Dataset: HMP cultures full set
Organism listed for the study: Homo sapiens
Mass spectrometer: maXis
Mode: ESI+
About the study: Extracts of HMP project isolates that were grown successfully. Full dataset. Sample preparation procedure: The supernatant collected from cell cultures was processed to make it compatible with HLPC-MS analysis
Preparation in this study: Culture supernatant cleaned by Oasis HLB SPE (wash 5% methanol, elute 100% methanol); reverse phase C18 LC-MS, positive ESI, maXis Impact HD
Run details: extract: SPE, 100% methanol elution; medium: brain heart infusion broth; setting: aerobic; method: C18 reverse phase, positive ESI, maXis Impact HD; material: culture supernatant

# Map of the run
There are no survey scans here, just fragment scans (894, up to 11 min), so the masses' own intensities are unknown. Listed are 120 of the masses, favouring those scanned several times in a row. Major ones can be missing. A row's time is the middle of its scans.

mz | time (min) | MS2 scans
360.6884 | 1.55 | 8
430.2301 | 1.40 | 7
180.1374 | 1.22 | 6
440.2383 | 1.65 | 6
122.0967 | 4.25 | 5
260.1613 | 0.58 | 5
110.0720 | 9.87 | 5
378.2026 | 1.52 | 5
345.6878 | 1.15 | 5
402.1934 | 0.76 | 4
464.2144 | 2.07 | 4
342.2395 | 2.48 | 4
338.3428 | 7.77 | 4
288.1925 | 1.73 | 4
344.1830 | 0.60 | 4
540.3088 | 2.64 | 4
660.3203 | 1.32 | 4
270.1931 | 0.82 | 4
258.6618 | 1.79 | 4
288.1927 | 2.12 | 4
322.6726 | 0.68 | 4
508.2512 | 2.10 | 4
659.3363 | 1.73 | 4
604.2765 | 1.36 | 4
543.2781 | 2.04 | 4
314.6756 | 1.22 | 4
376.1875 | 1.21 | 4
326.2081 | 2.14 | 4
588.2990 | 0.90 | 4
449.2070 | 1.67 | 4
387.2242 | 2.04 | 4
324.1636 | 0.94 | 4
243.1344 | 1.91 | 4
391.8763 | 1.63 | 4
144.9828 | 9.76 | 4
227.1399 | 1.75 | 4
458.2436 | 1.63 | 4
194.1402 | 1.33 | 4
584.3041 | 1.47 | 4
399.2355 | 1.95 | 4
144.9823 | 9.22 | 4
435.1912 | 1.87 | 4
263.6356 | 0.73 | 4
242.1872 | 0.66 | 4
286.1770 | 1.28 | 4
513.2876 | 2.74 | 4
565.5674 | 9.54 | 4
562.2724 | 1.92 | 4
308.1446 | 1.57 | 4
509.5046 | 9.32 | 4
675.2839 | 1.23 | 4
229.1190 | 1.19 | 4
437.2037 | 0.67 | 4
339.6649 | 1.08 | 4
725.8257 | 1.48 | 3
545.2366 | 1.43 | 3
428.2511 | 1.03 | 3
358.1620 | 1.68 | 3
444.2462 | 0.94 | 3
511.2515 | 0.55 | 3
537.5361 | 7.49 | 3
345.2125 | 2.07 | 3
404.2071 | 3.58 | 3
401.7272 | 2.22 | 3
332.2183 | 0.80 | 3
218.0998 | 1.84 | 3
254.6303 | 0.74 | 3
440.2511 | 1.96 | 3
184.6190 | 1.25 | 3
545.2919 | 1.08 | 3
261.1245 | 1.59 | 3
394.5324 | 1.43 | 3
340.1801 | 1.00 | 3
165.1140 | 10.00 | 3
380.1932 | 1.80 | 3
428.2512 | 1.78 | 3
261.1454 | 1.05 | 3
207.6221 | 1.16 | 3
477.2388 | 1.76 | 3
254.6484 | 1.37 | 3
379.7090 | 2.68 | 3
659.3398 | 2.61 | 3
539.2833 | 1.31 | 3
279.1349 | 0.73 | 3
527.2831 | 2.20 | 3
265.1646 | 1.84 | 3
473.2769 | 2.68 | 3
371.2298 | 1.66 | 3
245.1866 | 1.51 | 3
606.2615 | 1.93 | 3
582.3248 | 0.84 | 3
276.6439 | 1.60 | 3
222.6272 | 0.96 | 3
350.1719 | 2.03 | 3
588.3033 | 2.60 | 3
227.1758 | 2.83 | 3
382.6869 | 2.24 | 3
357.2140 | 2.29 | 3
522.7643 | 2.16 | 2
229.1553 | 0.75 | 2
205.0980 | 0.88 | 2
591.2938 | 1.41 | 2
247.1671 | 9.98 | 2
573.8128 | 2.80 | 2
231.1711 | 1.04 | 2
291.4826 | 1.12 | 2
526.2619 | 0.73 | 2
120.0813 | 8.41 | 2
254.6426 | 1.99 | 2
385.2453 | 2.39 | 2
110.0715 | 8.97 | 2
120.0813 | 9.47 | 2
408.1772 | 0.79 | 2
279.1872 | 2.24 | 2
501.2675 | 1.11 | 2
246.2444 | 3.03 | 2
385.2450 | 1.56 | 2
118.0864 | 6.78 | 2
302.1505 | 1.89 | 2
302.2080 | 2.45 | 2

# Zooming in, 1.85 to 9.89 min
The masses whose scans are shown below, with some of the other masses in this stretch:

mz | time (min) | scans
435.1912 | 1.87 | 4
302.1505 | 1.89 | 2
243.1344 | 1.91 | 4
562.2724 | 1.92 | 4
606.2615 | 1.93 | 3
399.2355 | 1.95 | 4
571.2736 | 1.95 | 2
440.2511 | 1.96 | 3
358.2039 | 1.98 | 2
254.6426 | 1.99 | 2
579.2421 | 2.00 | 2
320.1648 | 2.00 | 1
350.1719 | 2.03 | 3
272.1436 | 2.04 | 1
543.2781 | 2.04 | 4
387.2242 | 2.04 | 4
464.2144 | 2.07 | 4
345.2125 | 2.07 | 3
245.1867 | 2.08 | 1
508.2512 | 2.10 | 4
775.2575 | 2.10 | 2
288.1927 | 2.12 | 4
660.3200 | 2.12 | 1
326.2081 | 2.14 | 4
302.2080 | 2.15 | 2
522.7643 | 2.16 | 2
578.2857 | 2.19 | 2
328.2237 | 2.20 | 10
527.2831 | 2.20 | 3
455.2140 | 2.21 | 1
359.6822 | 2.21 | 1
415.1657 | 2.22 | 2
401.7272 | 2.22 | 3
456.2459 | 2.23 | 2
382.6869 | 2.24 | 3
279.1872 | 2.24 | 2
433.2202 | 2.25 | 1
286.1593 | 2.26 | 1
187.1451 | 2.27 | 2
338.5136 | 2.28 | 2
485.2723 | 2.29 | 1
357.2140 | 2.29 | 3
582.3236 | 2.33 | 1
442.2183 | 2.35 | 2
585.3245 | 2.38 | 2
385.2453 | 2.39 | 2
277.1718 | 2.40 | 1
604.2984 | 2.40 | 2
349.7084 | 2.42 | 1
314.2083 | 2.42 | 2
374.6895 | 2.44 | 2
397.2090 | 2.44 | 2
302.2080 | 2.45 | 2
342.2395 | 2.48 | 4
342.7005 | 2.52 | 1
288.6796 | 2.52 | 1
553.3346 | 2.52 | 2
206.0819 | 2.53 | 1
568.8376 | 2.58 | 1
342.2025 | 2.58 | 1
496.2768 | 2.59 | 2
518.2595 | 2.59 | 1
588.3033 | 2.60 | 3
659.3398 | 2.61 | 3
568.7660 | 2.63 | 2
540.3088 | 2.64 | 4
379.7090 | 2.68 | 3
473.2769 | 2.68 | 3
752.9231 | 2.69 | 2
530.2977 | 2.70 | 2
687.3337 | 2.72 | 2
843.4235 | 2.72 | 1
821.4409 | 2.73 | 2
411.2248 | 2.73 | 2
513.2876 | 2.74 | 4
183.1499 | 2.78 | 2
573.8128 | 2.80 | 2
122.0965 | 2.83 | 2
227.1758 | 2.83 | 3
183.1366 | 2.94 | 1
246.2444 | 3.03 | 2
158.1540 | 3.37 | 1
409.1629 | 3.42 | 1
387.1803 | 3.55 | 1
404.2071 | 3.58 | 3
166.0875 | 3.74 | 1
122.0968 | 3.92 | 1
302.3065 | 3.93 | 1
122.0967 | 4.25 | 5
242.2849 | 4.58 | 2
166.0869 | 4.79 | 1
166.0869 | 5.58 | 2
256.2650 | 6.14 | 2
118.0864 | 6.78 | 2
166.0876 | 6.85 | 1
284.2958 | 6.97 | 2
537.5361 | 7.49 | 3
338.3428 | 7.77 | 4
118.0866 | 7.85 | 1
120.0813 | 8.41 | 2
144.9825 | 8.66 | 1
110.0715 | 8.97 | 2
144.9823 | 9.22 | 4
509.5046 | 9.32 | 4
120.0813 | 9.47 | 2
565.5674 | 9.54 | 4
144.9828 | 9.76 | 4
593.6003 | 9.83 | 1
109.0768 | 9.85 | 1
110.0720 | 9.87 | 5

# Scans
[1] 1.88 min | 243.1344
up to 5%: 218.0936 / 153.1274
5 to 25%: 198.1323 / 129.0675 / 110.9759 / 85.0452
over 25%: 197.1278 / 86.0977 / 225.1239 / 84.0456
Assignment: C11H19N2O4+; most likely C11H18N2O4 as [M+H]+. No structure assigned. A better scan would help confirm this.
Annotated peaks: m/z 225.1239 C11H17N2O3+ (loss of H2O); m/z 197.1278 C10H17N2O2+ (loss of CH2O2); m/z 153.1274 C10H17O+ (loss of CH2N2O3)
Chance of each structure for C11H18N2O4 [M+H]+: CC(C)CC1NC(=O)C(CCC(=O)O)NC1=O, p=34%; Pyroglutamylleucine, CC(C)CC(NC(=O)C1CCC(=O)N1)C(=O)O, p=6%; 3-(5-butan-2-yl-3,6-dioxopiperazin-2-yl)propanoic acid, CCC(C)C1NC(=O)C(CCC(=O)O)NC1=O, p=5%; none of these, p=55%

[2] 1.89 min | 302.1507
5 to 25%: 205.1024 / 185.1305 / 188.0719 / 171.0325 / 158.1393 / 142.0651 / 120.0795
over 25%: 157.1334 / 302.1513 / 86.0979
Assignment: Ion formula C16H20N3O3+; adduct and structure open. A better scan would help confirm this.

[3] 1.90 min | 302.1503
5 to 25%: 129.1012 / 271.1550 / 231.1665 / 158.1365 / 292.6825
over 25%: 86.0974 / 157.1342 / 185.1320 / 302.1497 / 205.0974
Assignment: C16H20N3O3+; most likely C16H19N3O3 as [M+H]+. No structure assigned. A better scan would help confirm this.
Annotated peaks: m/z 302.1497 precursor; m/z 205.0974 C11H13N2O2+ (loss of C5H7NO); m/z 185.1320 C14H17+ (loss of C2H3N3O3); m/z 129.1012 C6H13N2O+ (loss of C10H7NO2); m/z 86.0974 C5H12N+

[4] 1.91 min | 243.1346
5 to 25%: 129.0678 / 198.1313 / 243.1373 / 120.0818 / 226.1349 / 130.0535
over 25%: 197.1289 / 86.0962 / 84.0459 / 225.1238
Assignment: C11H19N2O4+; most likely C11H18N2O4 as [M+H]+. No structure assigned. Likely class: Carboxylic acids and derivatives. A better scan would help confirm this.
Annotated peaks: m/z 225.1238 C11H17N2O3+ (loss of H2O); m/z 197.1289 C10H17N2O2+ (loss of CH2O2); m/z 86.0962 C5H12N+ (loss of C6H7NO4)
Chance of each structure for C11H18N2O4 [M+H]+: CC(C)CC1NC(=O)C(CCC(=O)O)NC1=O, p=34%; Pyroglutamylleucine, CC(C)CC(NC(=O)C1CCC(=O)N1)C(=O)O, p=6%; 3-(5-butan-2-yl-3,6-dioxopiperazin-2-yl)propanoic acid, CCC(C)C1NC(=O)C(CCC(=O)O)NC1=O, p=5%; none of these, p=55%

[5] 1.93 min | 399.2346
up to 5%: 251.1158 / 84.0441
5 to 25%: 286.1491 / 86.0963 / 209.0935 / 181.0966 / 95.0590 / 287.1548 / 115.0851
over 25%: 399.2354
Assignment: C17H31N6O5+; most likely C17H30N6O5 as [M+H]+. No structure assigned. A better scan would help confirm this.
Annotated peaks: m/z 399.2354 precursor; m/z 286.1491 C11H20N5O4+ (loss of C6H11NO); m/z 209.0935 C13H11N3+•; m/z 181.0966 C9H13N2O2+; m/z 95.0590 C5H7N2+; m/z 86.0963 C5H12N+; m/z 84.0441 C4H6NO+

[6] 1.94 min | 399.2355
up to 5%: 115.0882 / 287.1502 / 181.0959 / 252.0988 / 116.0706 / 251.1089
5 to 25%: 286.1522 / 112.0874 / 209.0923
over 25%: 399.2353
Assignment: C17H31N6O5+; most likely C17H30N6O5 as [M+H]+. No structure assigned.
Annotated peaks: m/z 399.2353 precursor; m/z 287.1502 C15H19N4O2+; m/z 251.1089 C6H15N6O5+ (loss of C11H16); m/z 209.0923 C10H13N2O3+ (loss of C7H18N4O2); m/z 181.0959 C9H13N2O2+; m/z 116.0706 C5H10NO2+; m/z 112.0874 C5H10N3+

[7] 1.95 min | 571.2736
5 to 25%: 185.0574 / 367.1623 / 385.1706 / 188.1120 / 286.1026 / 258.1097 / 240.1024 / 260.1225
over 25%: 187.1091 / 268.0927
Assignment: C24H39N6O10+; most likely C24H38N6O10 as [M+H]+. No structure assigned.
Annotated peaks: m/z 385.1706 C16H25N4O7+ (loss of C8H14N2O3); m/z 286.1026 C11H16N3O6+; m/z 268.0927 C11H14N3O5+; m/z 260.1225 C10H18N3O5+; m/z 240.1024 C15H14NO2+; m/z 187.1091 C11H13N3+•; m/z 185.0574 C8H5N6+

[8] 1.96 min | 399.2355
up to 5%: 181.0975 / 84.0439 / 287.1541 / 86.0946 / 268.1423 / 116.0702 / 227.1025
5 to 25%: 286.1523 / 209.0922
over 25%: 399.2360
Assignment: C17H31N6O5+; most likely C17H30N6O5 as [M+H]+. No structure assigned.
Annotated peaks: m/z 399.2360 precursor; m/z 227.1025 C10H15N2O4+ (loss of C7H16N4O); m/z 209.0922 C10H13N2O3+ (loss of C7H18N4O2); m/z 181.0975 C9H13N2O2+; m/z 116.0702 C5H10NO2+; m/z 84.0439 C4H6NO+

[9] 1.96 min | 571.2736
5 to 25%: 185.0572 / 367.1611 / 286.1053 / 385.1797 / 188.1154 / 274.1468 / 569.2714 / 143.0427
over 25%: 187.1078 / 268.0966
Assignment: C24H39N6O10+; most likely C24H38N6O10 as [M+H]+. No structure assigned. A better scan would help confirm this.
Annotated peaks: m/z 286.1053 C16H16NO4+; m/z 268.0966 C16H14NO3+; m/z 187.1078 C8H15N2O3+; m/z 185.0572 C8H5N6+

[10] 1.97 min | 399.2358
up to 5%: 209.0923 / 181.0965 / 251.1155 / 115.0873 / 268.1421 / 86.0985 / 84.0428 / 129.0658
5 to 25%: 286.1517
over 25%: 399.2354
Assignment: C17H31N6O5+; most likely C17H30N6O5 as [M+H]+. No structure assigned.
Annotated peaks: m/z 399.2354 precursor; m/z 209.0923 C10H13N2O3+ (loss of C7H18N4O2); m/z 181.0965 C9H13N2O2+; m/z 129.0658 C5H9N2O2+; m/z 115.0873 C5H11N2O+

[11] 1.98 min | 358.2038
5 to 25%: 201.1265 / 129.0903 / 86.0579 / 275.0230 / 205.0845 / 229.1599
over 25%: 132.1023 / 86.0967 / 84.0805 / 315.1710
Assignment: Precursor loses C5H7NO3 to 229.1599. Low-mass fragments fit 132.1023 C6H14NO2+, 86.0967 C5H12N+, 84.0805 C5H10N+.

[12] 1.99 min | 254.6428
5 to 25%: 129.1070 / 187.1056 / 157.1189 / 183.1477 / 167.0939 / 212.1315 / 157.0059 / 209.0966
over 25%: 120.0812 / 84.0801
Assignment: Unknown.

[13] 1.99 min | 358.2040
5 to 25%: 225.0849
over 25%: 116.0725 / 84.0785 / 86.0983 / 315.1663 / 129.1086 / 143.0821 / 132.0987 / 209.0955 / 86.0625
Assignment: No confident match or formula.

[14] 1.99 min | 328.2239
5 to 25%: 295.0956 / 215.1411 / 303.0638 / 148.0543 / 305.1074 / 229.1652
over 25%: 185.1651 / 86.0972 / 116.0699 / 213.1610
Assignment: C16H30N3O4+; most likely C16H29N3O4 as [M+H]+. No structure assigned.
Annotated peaks: m/z 185.1651 C10H21N2O+ (loss of C6H9NO3); m/z 116.0699 C5H10NO2+; m/z 86.0972 C5H12N+
Chance of each structure for C16H29N3O4 [M+H]+: Leu-Val-Pro, CC(C)CC(N)C(=O)NC(C(=O)N1CCCC1C(=O)O)C(C)C, p=14%; Ile-Val-Pro, CCC(C)C(N)C(=O)NC(C(=O)N1CCCC1C(=O)O)C(C)C, p=13%; Val-Leu-Pro, CC(C)CC(NC(=O)C(N)C(C)C)C(=O)N1CCCC1C(=O)O, p=13%; Val-Ile-Pro, CCC(C)C(NC(=O)C(N)C(C)C)C(=O)N1CCCC1C(=O)O, p=9%; none of these, p=51%

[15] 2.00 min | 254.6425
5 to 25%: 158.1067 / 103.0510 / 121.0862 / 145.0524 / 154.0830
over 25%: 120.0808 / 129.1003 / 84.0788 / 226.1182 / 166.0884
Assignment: Unknown.

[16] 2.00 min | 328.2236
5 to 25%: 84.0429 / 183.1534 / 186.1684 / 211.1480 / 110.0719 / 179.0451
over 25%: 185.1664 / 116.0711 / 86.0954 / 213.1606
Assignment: C16H30N3O4+; most likely C16H29N3O4 as [M+H]+. No structure assigned. A better scan would help confirm this.
Annotated peaks: m/z 213.1606 C11H21N2O2+ (loss of C5H9NO2); m/z 179.0451 C8H7N2O3+; m/z 116.0711 C5H10NO2+; m/z 110.0719 C5H8N3+; m/z 86.0954 C5H12N+; m/z 84.0429 C4H6NO+
Chance of each structure for C16H29N3O4 [M+H]+: Ile-Val-Pro, CCC(C)C(N)C(=O)NC(C(=O)N1CCCC1C(=O)O)C(C)C, p=15%; Leu-Val-Pro, CC(C)CC(N)C(=O)NC(C(=O)N1CCCC1C(=O)O)C(C)C, p=15%; Val-Leu-Pro, CC(C)CC(NC(=O)C(N)C(C)C)C(=O)N1CCCC1C(=O)O, p=9%; Val-Ile-Pro, CCC(C)C(NC(=O)C(N)C(C)C)C(=O)N1CCCC1C(=O)O, p=8%; none of these, p=53%

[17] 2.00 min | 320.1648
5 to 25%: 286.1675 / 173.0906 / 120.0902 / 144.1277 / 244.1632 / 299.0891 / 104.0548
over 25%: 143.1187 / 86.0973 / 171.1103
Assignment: C13H26N3O4S+; most likely C13H25N3O4S as [M+H]+. No structure assigned. A better scan would help confirm this.
Annotated peaks: m/z 244.1632 C11H22N3O3+ (loss of C2H4OS); m/z 173.0906 C7H13N2O3+ (loss of C6H13NOS); m/z 143.1187 C7H15N2O+ (loss of C6H11NO3S); m/z 86.0973 C5H12N+

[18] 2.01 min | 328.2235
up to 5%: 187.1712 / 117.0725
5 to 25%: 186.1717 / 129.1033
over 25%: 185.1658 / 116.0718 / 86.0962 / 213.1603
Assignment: Ion formula C16H30N3O4+; adduct and structure open. A better scan would help confirm this.

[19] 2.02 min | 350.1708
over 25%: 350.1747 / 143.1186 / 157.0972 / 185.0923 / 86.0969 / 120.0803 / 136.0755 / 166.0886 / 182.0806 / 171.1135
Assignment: Low-mass fragments fit 143.1186 C7H15N2O+, 120.0803 C8H10N+, 86.0969 C5H12N+.

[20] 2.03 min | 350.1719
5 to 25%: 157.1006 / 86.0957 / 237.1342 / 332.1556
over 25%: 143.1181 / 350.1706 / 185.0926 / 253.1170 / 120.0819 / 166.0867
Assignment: C17H24N3O5+; most likely C17H23N3O5 as [M+H]+. No structure assigned. A better scan would help confirm this.
Annotated peaks: m/z 350.1706 precursor; m/z 253.1170 C12H17N2O4+ (loss of C5H7NO); m/z 237.1342 C13H19NO3+•; m/z 185.0926 C8H13N2O3+ (loss of C9H11NO2); m/z 166.0867 C9H12NO2+ (loss of C8H12N2O3); m/z 157.1006 C12H13+ (loss of C5H11N3O5); m/z 143.1181 C7H15N2O+; m/z 86.0957 C5H12N+
Chance of each structure for C17H23N3O5 [M+H]+: Pro-Ser-Phe, O=C(O)C(Cc1ccccc1)NC(=O)C(CO)NC(=O)C1CCCN1, p=13%; none of these, p=87%

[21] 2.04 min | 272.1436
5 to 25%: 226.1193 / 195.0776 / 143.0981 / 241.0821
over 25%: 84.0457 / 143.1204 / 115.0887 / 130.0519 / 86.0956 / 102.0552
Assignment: Low-mass fragments fit 102.0552 C4H8NO2+, 86.0956 C5H12N+.

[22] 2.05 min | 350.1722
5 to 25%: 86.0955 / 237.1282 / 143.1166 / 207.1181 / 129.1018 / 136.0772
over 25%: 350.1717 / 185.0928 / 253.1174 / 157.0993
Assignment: C17H24N3O5+; most likely C17H23N3O5 as [M+H]+. No structure assigned. A better scan would help confirm this.
Annotated peaks: m/z 350.1717 precursor; m/z 253.1174 C12H17N2O4+ (loss of C5H7NO); m/z 185.0928 C8H13N2O3+ (loss of C9H11NO2); m/z 143.1166 C7H15N2O+; m/z 129.1018 C6H13N2O+; m/z 86.0955 C5H12N+
Chance of each structure for C17H23N3O5 [M+H]+: Pro-Ser-Phe, O=C(O)C(Cc1ccccc1)NC(=O)C(CO)NC(=O)C1CCCN1, p=13%; none of these, p=87%

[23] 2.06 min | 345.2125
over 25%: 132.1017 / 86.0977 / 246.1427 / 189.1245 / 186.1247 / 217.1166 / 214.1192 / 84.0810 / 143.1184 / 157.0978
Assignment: C15H29N4O5+; most likely C15H28N4O5 as [M+H]+. No structure assigned. A better scan would help confirm this.
Annotated peaks: m/z 246.1427 C10H20N3O4+ (loss of C5H9NO); m/z 217.1166 C9H17N2O4+ (loss of C6H12N2O); m/z 189.1245 C11H15N3+•; m/z 157.0978 C7H13N2O2+ (loss of C8H16N2O3); m/z 143.1184 C7H15N2O+; m/z 132.1017 C6H14NO2+; m/z 84.0810 C5H10N+

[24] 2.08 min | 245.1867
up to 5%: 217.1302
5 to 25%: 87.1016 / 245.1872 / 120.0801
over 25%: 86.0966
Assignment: C12H25N2O3+; most likely C12H24N2O3 as [M+H]+. No structure assigned. Likely class: Carboxylic acids and derivatives. A better scan would help confirm this.
Annotated peaks: m/z 245.1872 precursor; m/z 120.0801 C8H10N+; m/z 86.0966 C5H12N+ (loss of C7H13NO3)

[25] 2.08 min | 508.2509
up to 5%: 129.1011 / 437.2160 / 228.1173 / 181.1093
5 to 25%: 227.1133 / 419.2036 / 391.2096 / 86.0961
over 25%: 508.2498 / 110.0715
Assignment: C22H34N7O7+; most likely C22H33N7O7 as [M+H]+. No structure assigned. Likely class: Polypeptides.
Annotated peaks: m/z 419.2036 C19H27N6O5+ (loss of C3H7NO2); m/z 391.2096 C18H27N6O4+ (loss of C4H7NO3); m/z 129.1011 C6H13N2O+; m/z 110.0715 C5H8N3+; m/z 86.0961 C5H12N+
Chance of each structure for C22H33N7O7 [M+H]+: CCC(C)C(NC(=O)CNC(=O)C1CCC(=O)N1)C(=O)NC(Cc1cnc[nH]1)C(=O)NC(C)C(=O)O (in silico), p=21%; none of these, p=79%

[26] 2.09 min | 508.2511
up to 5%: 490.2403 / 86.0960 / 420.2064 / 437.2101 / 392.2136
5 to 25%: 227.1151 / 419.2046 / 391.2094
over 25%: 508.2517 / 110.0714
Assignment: C22H34N7O7+; most likely C22H33N7O7 as [M+H]+. No structure assigned.
Annotated peaks: m/z 508.2517 precursor; m/z 490.2403 C22H32N7O6+ (loss of H2O); m/z 437.2101 C19H29N6O6+ (loss of C3H5NO); m/z 419.2046 C19H27N6O5+ (loss of C3H7NO2); m/z 391.2094 C18H27N6O4+ (loss of C4H7NO3); m/z 110.0714 C5H8N3+; m/z 86.0960 C5H12N+
Chance of each structure for C22H33N7O7 [M+H]+: CC(C)CC(NC(=O)CNC(=O)C1CCC(=O)N1)C(=O)NC(Cc1cnc[nH]1)C(=O)NC(C)C(=O)O (in silico), p=12%; CCC(C)C(NC(=O)CNC(=O)C1CCC(=O)N1)C(=O)NC(Cc1cnc[nH]1)C(=O)NC(C)C(=O)O (in silico), p=7%; none of these, p=81%

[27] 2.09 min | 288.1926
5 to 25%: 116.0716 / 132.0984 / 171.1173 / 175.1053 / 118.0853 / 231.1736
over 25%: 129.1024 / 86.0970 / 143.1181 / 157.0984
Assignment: C13H26N3O4+; most likely C13H25N3O4 as [M+H]+. No structure assigned. A better scan would help confirm this.
Annotated peaks: m/z 143.1181 C7H15N2O+ (loss of C6H11NO3); m/z 129.1024 C6H13N2O+ (loss of C7H13NO3); m/z 118.0853 C5H12NO2+ (loss of C8H14N2O2); m/z 86.0970 C5H12N+
Chance of each structure for C13H25N3O4 [M+H]+: Gly-Val-Ile, CCC(C)C(NC(=O)C(NC(=O)CN)C(C)C)C(=O)O, p=7%; Gly-Val-Leu, CC(C)CC(NC(=O)C(NC(=O)CN)C(C)C)C(=O)O, p=5%; none of these, p=88%

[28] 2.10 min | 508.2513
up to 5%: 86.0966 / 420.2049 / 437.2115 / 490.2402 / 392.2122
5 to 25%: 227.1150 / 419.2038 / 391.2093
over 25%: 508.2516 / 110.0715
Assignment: C22H34N7O7+; most likely C22H33N7O7 as [M+H]+. No structure assigned.
Annotated peaks: m/z 508.2516 precursor; m/z 490.2402 C22H32N7O6+ (loss of H2O); m/z 437.2115 C19H29N6O6+ (loss of C3H5NO); m/z 419.2038 C19H27N6O5+ (loss of C3H7NO2); m/z 391.2093 C18H27N6O4+ (loss of C4H7NO3); m/z 110.0715 C5H8N3+; m/z 86.0966 C5H12N+
Chance of each structure for C22H33N7O7 [M+H]+: CC(C)CC(NC(=O)CNC(=O)C1CCC(=O)N1)C(=O)NC(Cc1cnc[nH]1)C(=O)NC(C)C(=O)O (in silico), p=12%; CCC(C)C(NC(=O)CNC(=O)C1CCC(=O)N1)C(=O)NC(Cc1cnc[nH]1)C(=O)NC(C)C(=O)O (in silico), p=7%; none of these, p=81%

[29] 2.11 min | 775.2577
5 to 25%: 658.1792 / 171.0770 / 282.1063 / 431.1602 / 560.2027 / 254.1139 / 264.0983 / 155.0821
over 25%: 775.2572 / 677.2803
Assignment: Precursor loses H3PO4 to 677.2803.

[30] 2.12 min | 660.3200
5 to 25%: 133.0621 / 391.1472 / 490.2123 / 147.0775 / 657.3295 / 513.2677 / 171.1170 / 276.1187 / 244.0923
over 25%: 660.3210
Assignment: C27H46N7O12+; most likely C27H45N7O12 as [M+H]+. No structure assigned. A better scan would help confirm this.
Annotated peaks: m/z 660.3210 precursor; m/z 171.1170 C13H15+; m/z 147.0775 C8H9N3+•; m/z 133.0621 C7H7N3+•

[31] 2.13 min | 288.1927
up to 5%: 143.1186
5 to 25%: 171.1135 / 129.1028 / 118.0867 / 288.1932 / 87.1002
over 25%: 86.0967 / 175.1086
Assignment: [M+H]+ of C13H25N3O4; a weak lead is Ile-Gly-Val, CCC(C)C(N)C(=O)NCC(=O)NC(C(=O)O)C(C)C or something close to it. Likely class: Polypeptides.
Annotated peaks: m/z 288.1932 precursor; m/z 175.1086 C7H15N2O3+ (loss of C6H11NO); m/z 171.1135 C8H15N2O2+ (loss of C5H11NO2); m/z 143.1186 C7H15N2O+ (loss of C6H11NO3); m/z 129.1028 C6H13N2O+ (loss of C7H13NO3); m/z 118.0867 C5H12NO2+ (loss of C8H14N2O2); m/z 86.0967 C5H12N+

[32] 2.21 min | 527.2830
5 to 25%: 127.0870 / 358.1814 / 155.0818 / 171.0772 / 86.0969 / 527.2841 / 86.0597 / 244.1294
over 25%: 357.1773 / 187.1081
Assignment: C23H39N6O8+; most likely C23H38N6O8 as [M+H]+. No structure assigned. A better scan would help confirm this.
Annotated peaks: m/z 527.2841 precursor; m/z 244.1294 C10H18N3O4+; m/z 187.1081 C8H15N2O3+; m/z 171.0772 C7H11N2O3+; m/z 155.0818 C7H11N2O2+; m/z 127.0870 C6H11N2O+; m/z 86.0969 C5H12N+; m/z 86.0597 C4H8NO+
Chance of each structure for C23H38N6O8 [M+H]+: CC(C)CC(NC(=O)CN)C(=O)N1CC(O)CC1C(=O)NCC(=O)N1CCCC1C(=O)NC(C)C(=O)O (in silico), p=7%; CCC(C)C(NC(=O)CN)C(=O)N1CC(O)CC1C(=O)NCC(=O)N1CCCC1C(=O)NC(C)C(=O)O (in silico), p=4%; none of these, p=89%

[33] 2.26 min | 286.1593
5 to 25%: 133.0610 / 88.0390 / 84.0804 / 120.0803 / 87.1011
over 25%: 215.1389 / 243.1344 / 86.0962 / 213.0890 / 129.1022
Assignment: Low-mass fragments fit 120.0803 C8H10N+, 88.0390 C3H6NO2+, 86.0962 C5H12N+, 84.0804 C5H10N+.

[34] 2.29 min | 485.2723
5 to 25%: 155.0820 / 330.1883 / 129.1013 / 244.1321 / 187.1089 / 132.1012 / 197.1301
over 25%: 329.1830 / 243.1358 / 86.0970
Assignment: Best ion formula, uncertain: C21H37N6O7+. This spectrum alone may not be enough to confirm it.
Annotated peaks: m/z 244.1321 C15H18NO2+; m/z 187.1089 C11H13N3+•; m/z 155.0820 C7H11N2O2+; m/z 132.1012 C6H14NO2+; m/z 129.1013 C6H13N2O+; m/z 86.0970 C5H12N+

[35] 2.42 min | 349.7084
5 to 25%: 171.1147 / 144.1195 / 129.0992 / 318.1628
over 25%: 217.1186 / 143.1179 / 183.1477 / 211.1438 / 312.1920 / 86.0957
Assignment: Low-mass fragments fit 86.0957 C5H12N+.

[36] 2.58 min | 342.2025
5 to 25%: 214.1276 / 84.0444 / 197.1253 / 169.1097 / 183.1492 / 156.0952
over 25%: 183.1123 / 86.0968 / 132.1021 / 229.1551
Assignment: C16H28N3O5+; most likely C16H27N3O5 as [M+H]+. No structure assigned.
Annotated peaks: m/z 229.1551 C11H21N2O3+ (loss of C5H7NO2); m/z 183.1492 C10H19N2O+ (loss of C6H9NO4); m/z 183.1123 C9H15N2O2+ (loss of C7H13NO3); m/z 132.1021 C6H14NO2+; m/z 86.0968 C5H12N+; m/z 84.0444 C4H6NO+

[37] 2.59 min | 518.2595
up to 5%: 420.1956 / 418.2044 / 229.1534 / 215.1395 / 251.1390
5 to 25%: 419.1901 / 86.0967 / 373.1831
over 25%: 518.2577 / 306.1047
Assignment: Low-mass fragments fit 86.0967 C5H12N+.

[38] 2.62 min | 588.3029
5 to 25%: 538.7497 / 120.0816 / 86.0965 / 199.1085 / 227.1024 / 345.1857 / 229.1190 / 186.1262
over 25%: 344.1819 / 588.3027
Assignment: C29H42N5O8+; most likely C29H41N5O8 as [M+H]+. No structure assigned. A better scan would help confirm this.
Annotated peaks: m/z 588.3027 precursor; m/z 229.1190 C10H17N2O4+; m/z 227.1024 C10H15N2O4+; m/z 199.1085 C9H15N2O3+; m/z 186.1262 C13H16N+; m/z 120.0816 C8H10N+; m/z 86.0965 C5H12N+

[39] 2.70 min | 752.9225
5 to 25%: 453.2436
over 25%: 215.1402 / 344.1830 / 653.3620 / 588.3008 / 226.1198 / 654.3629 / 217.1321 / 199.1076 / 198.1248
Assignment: No annotation.

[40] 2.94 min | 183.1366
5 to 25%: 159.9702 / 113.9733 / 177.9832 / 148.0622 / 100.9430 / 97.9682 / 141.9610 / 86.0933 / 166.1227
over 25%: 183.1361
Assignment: No annotation.

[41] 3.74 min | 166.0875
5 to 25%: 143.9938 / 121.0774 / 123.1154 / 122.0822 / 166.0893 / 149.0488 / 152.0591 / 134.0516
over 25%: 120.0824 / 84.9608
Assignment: Precursor loses CH2O2 to 120.0824.

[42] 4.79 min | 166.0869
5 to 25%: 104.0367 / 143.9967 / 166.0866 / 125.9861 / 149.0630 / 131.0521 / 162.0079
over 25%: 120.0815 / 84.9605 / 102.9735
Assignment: Best ion formula, uncertain: C9H12NO2+. A better scan would help confirm this. Some main peaks are unassigned, so the spectrum may be mixed.

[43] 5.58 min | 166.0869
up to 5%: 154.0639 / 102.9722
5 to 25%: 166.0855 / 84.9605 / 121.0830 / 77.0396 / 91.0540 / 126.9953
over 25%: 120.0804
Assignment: Tentatively Phenylalanine, NC(Cc1ccccc1)C(=O)O (C9H11NO2, [M+H]+).
Annotated peaks: m/z 166.0855 precursor; m/z 120.0804 C8H10N+ (loss of CH2O2); m/z 91.0540 C7H7+ (loss of C2H5NO2); m/z 77.0396 C6H5+ (loss of C3H7NO2)
Chance of each structure for C9H11NO2 [M+H]+: Phenylalanine, NC(Cc1ccccc1)C(=O)O, p=64%; none of these, p=36%

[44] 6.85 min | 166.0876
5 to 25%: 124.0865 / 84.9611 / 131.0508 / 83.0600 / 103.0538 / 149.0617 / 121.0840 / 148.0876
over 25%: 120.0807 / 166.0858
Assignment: Precursor loses CH2O2 to 120.0807. Low-mass fragments fit 120.0807 C8H10N+, 103.0538 C8H7+. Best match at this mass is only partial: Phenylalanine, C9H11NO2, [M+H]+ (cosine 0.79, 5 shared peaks).

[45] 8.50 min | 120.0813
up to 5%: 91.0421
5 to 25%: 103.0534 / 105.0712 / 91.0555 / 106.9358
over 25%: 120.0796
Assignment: Ion formula C8H10N+; adduct and structure open. A better scan would help confirm this.

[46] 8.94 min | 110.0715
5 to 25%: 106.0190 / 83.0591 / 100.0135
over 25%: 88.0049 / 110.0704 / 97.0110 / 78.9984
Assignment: C5H8N3+; most likely C5H7N3 as [M+H]+. No structure assigned.

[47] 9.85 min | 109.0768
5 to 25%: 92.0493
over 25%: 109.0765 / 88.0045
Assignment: Ion formula C6H9N2+; adduct and structure open. A better scan would help confirm this.

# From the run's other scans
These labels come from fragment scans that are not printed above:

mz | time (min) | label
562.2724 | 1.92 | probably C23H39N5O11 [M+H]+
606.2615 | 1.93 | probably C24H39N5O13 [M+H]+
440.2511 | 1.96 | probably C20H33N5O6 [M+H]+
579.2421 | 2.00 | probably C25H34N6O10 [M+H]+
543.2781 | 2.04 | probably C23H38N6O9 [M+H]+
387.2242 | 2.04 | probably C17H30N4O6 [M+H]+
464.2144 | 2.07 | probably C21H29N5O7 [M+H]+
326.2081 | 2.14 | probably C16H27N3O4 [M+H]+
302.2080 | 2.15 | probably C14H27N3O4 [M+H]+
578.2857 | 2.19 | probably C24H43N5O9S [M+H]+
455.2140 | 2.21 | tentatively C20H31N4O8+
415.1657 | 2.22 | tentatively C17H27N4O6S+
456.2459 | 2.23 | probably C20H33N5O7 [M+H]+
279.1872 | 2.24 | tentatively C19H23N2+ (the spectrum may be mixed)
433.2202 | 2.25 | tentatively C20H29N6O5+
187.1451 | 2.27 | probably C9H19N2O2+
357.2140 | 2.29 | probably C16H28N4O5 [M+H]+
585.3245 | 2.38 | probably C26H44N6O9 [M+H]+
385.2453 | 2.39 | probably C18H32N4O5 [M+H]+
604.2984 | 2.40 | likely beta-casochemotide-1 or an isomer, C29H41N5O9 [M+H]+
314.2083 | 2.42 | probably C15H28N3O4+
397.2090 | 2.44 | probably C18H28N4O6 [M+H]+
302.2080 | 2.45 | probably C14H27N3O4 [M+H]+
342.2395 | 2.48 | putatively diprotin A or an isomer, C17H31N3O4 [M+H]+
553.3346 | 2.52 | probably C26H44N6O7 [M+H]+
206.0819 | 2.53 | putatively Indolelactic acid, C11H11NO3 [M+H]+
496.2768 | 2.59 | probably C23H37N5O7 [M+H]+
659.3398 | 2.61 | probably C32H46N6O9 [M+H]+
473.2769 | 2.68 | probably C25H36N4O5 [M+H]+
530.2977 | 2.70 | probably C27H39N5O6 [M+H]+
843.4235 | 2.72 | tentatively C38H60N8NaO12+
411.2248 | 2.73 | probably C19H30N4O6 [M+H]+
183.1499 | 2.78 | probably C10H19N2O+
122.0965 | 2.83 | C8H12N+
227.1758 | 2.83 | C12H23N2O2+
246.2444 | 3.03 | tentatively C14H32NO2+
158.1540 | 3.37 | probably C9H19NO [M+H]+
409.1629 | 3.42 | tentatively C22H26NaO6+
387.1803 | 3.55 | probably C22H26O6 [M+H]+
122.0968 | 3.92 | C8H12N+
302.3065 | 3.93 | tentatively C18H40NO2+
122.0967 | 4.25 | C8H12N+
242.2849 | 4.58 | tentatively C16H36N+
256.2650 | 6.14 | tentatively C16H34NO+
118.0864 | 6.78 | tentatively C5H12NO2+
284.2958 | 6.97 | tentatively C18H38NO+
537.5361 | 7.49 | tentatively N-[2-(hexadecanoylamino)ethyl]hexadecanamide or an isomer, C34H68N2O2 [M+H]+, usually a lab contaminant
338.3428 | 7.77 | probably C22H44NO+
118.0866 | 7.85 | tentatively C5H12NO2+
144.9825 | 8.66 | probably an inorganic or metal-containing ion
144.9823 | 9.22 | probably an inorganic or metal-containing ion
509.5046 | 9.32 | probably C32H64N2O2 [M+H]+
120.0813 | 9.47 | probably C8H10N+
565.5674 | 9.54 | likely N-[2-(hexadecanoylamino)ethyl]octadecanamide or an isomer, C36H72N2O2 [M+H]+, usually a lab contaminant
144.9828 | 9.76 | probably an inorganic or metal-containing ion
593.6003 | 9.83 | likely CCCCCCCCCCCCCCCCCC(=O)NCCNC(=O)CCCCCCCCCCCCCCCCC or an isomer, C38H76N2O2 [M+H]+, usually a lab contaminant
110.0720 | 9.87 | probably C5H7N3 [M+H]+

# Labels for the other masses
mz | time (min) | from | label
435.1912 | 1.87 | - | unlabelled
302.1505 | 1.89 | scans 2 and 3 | probably C16H19N3O3 [M+H]+
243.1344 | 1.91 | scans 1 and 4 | probably C11H18N2O4 [M+H]+
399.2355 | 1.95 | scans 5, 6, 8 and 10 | probably C17H30N6O5 [M+H]+
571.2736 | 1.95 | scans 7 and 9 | probably C24H38N6O10 [M+H]+
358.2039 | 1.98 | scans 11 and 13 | unlabelled
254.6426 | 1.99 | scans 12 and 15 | unlabelled
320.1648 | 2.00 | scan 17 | probably C13H25N3O4S [M+H]+
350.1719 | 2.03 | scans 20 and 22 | probably C17H23N3O5 [M+H]+
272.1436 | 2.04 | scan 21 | unlabelled
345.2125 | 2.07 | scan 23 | probably C15H28N4O5 [M+H]+
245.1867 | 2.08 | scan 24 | probably C12H24N2O3 [M+H]+
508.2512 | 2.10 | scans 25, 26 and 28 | probably C22H33N7O7 [M+H]+
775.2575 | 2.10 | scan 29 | unlabelled
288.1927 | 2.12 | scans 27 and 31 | tentatively Ile-Gly-Val or an isomer, C13H25N3O4 [M+H]+
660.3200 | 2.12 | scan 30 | probably C27H45N7O12 [M+H]+
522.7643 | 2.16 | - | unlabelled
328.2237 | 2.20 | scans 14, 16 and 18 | probably C16H29N3O4 [M+H]+
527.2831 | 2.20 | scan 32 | probably C23H38N6O8 [M+H]+
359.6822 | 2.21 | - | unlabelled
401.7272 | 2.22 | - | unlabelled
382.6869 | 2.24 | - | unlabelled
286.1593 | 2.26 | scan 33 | unlabelled
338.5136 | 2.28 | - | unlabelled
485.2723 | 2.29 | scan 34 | tentatively C21H37N6O7+
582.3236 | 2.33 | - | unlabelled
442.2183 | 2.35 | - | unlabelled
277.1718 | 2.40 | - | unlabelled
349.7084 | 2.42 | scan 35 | unlabelled
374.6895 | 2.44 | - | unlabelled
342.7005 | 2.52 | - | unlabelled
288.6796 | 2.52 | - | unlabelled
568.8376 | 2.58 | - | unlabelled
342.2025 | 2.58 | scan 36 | probably C16H27N3O5 [M+H]+
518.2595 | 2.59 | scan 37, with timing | probably [M+Na]+ of the molecule that gives 496.2768 (C23H37N5O7)
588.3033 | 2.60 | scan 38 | probably C29H41N5O8 [M+H]+
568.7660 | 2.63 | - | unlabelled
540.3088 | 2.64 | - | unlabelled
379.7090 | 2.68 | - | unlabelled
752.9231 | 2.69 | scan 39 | unlabelled
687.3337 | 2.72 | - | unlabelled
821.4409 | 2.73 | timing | probably [2M+H]+ of the molecule that gives 411.2248 (C19H30N4O6)
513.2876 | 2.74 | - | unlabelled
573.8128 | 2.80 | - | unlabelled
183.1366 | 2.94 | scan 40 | unlabelled
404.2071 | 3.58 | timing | probably [M+NH4]+ of the molecule that gives 387.1803 (C22H26O6)
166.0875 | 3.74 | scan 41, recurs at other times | unlabelled (perhaps background, or a peak's tail)
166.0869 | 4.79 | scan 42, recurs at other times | tentatively C9H12NO2+ (the spectrum may be mixed) (perhaps background, or a peak's tail)
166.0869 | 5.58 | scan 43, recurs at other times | tentatively Phenylalanine, C9H11NO2 [M+H]+ (perhaps background, or a peak's tail)
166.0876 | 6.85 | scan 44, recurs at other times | unlabelled (perhaps background, or a peak's tail)
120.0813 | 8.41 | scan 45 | probably C8H10N+
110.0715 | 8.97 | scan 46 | probably C5H7N3 [M+H]+
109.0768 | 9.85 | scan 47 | probably C6H9N2+

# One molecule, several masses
- At 2.59 min, 2 masses probably come from one molecule, C23H37N5O7: 496.2768 [M+H]+ and 518.2595 [M+Na]+.
- At 2.73 min, 2 masses probably come from one molecule, C19H30N4O6: 411.2248 [M+H]+ and 821.4409 [2M+H]+.
- At 3.55 min, 2 masses probably come from one molecule, C22H26O6: 387.1803 [M+H]+ and 404.2071 [M+NH4]+.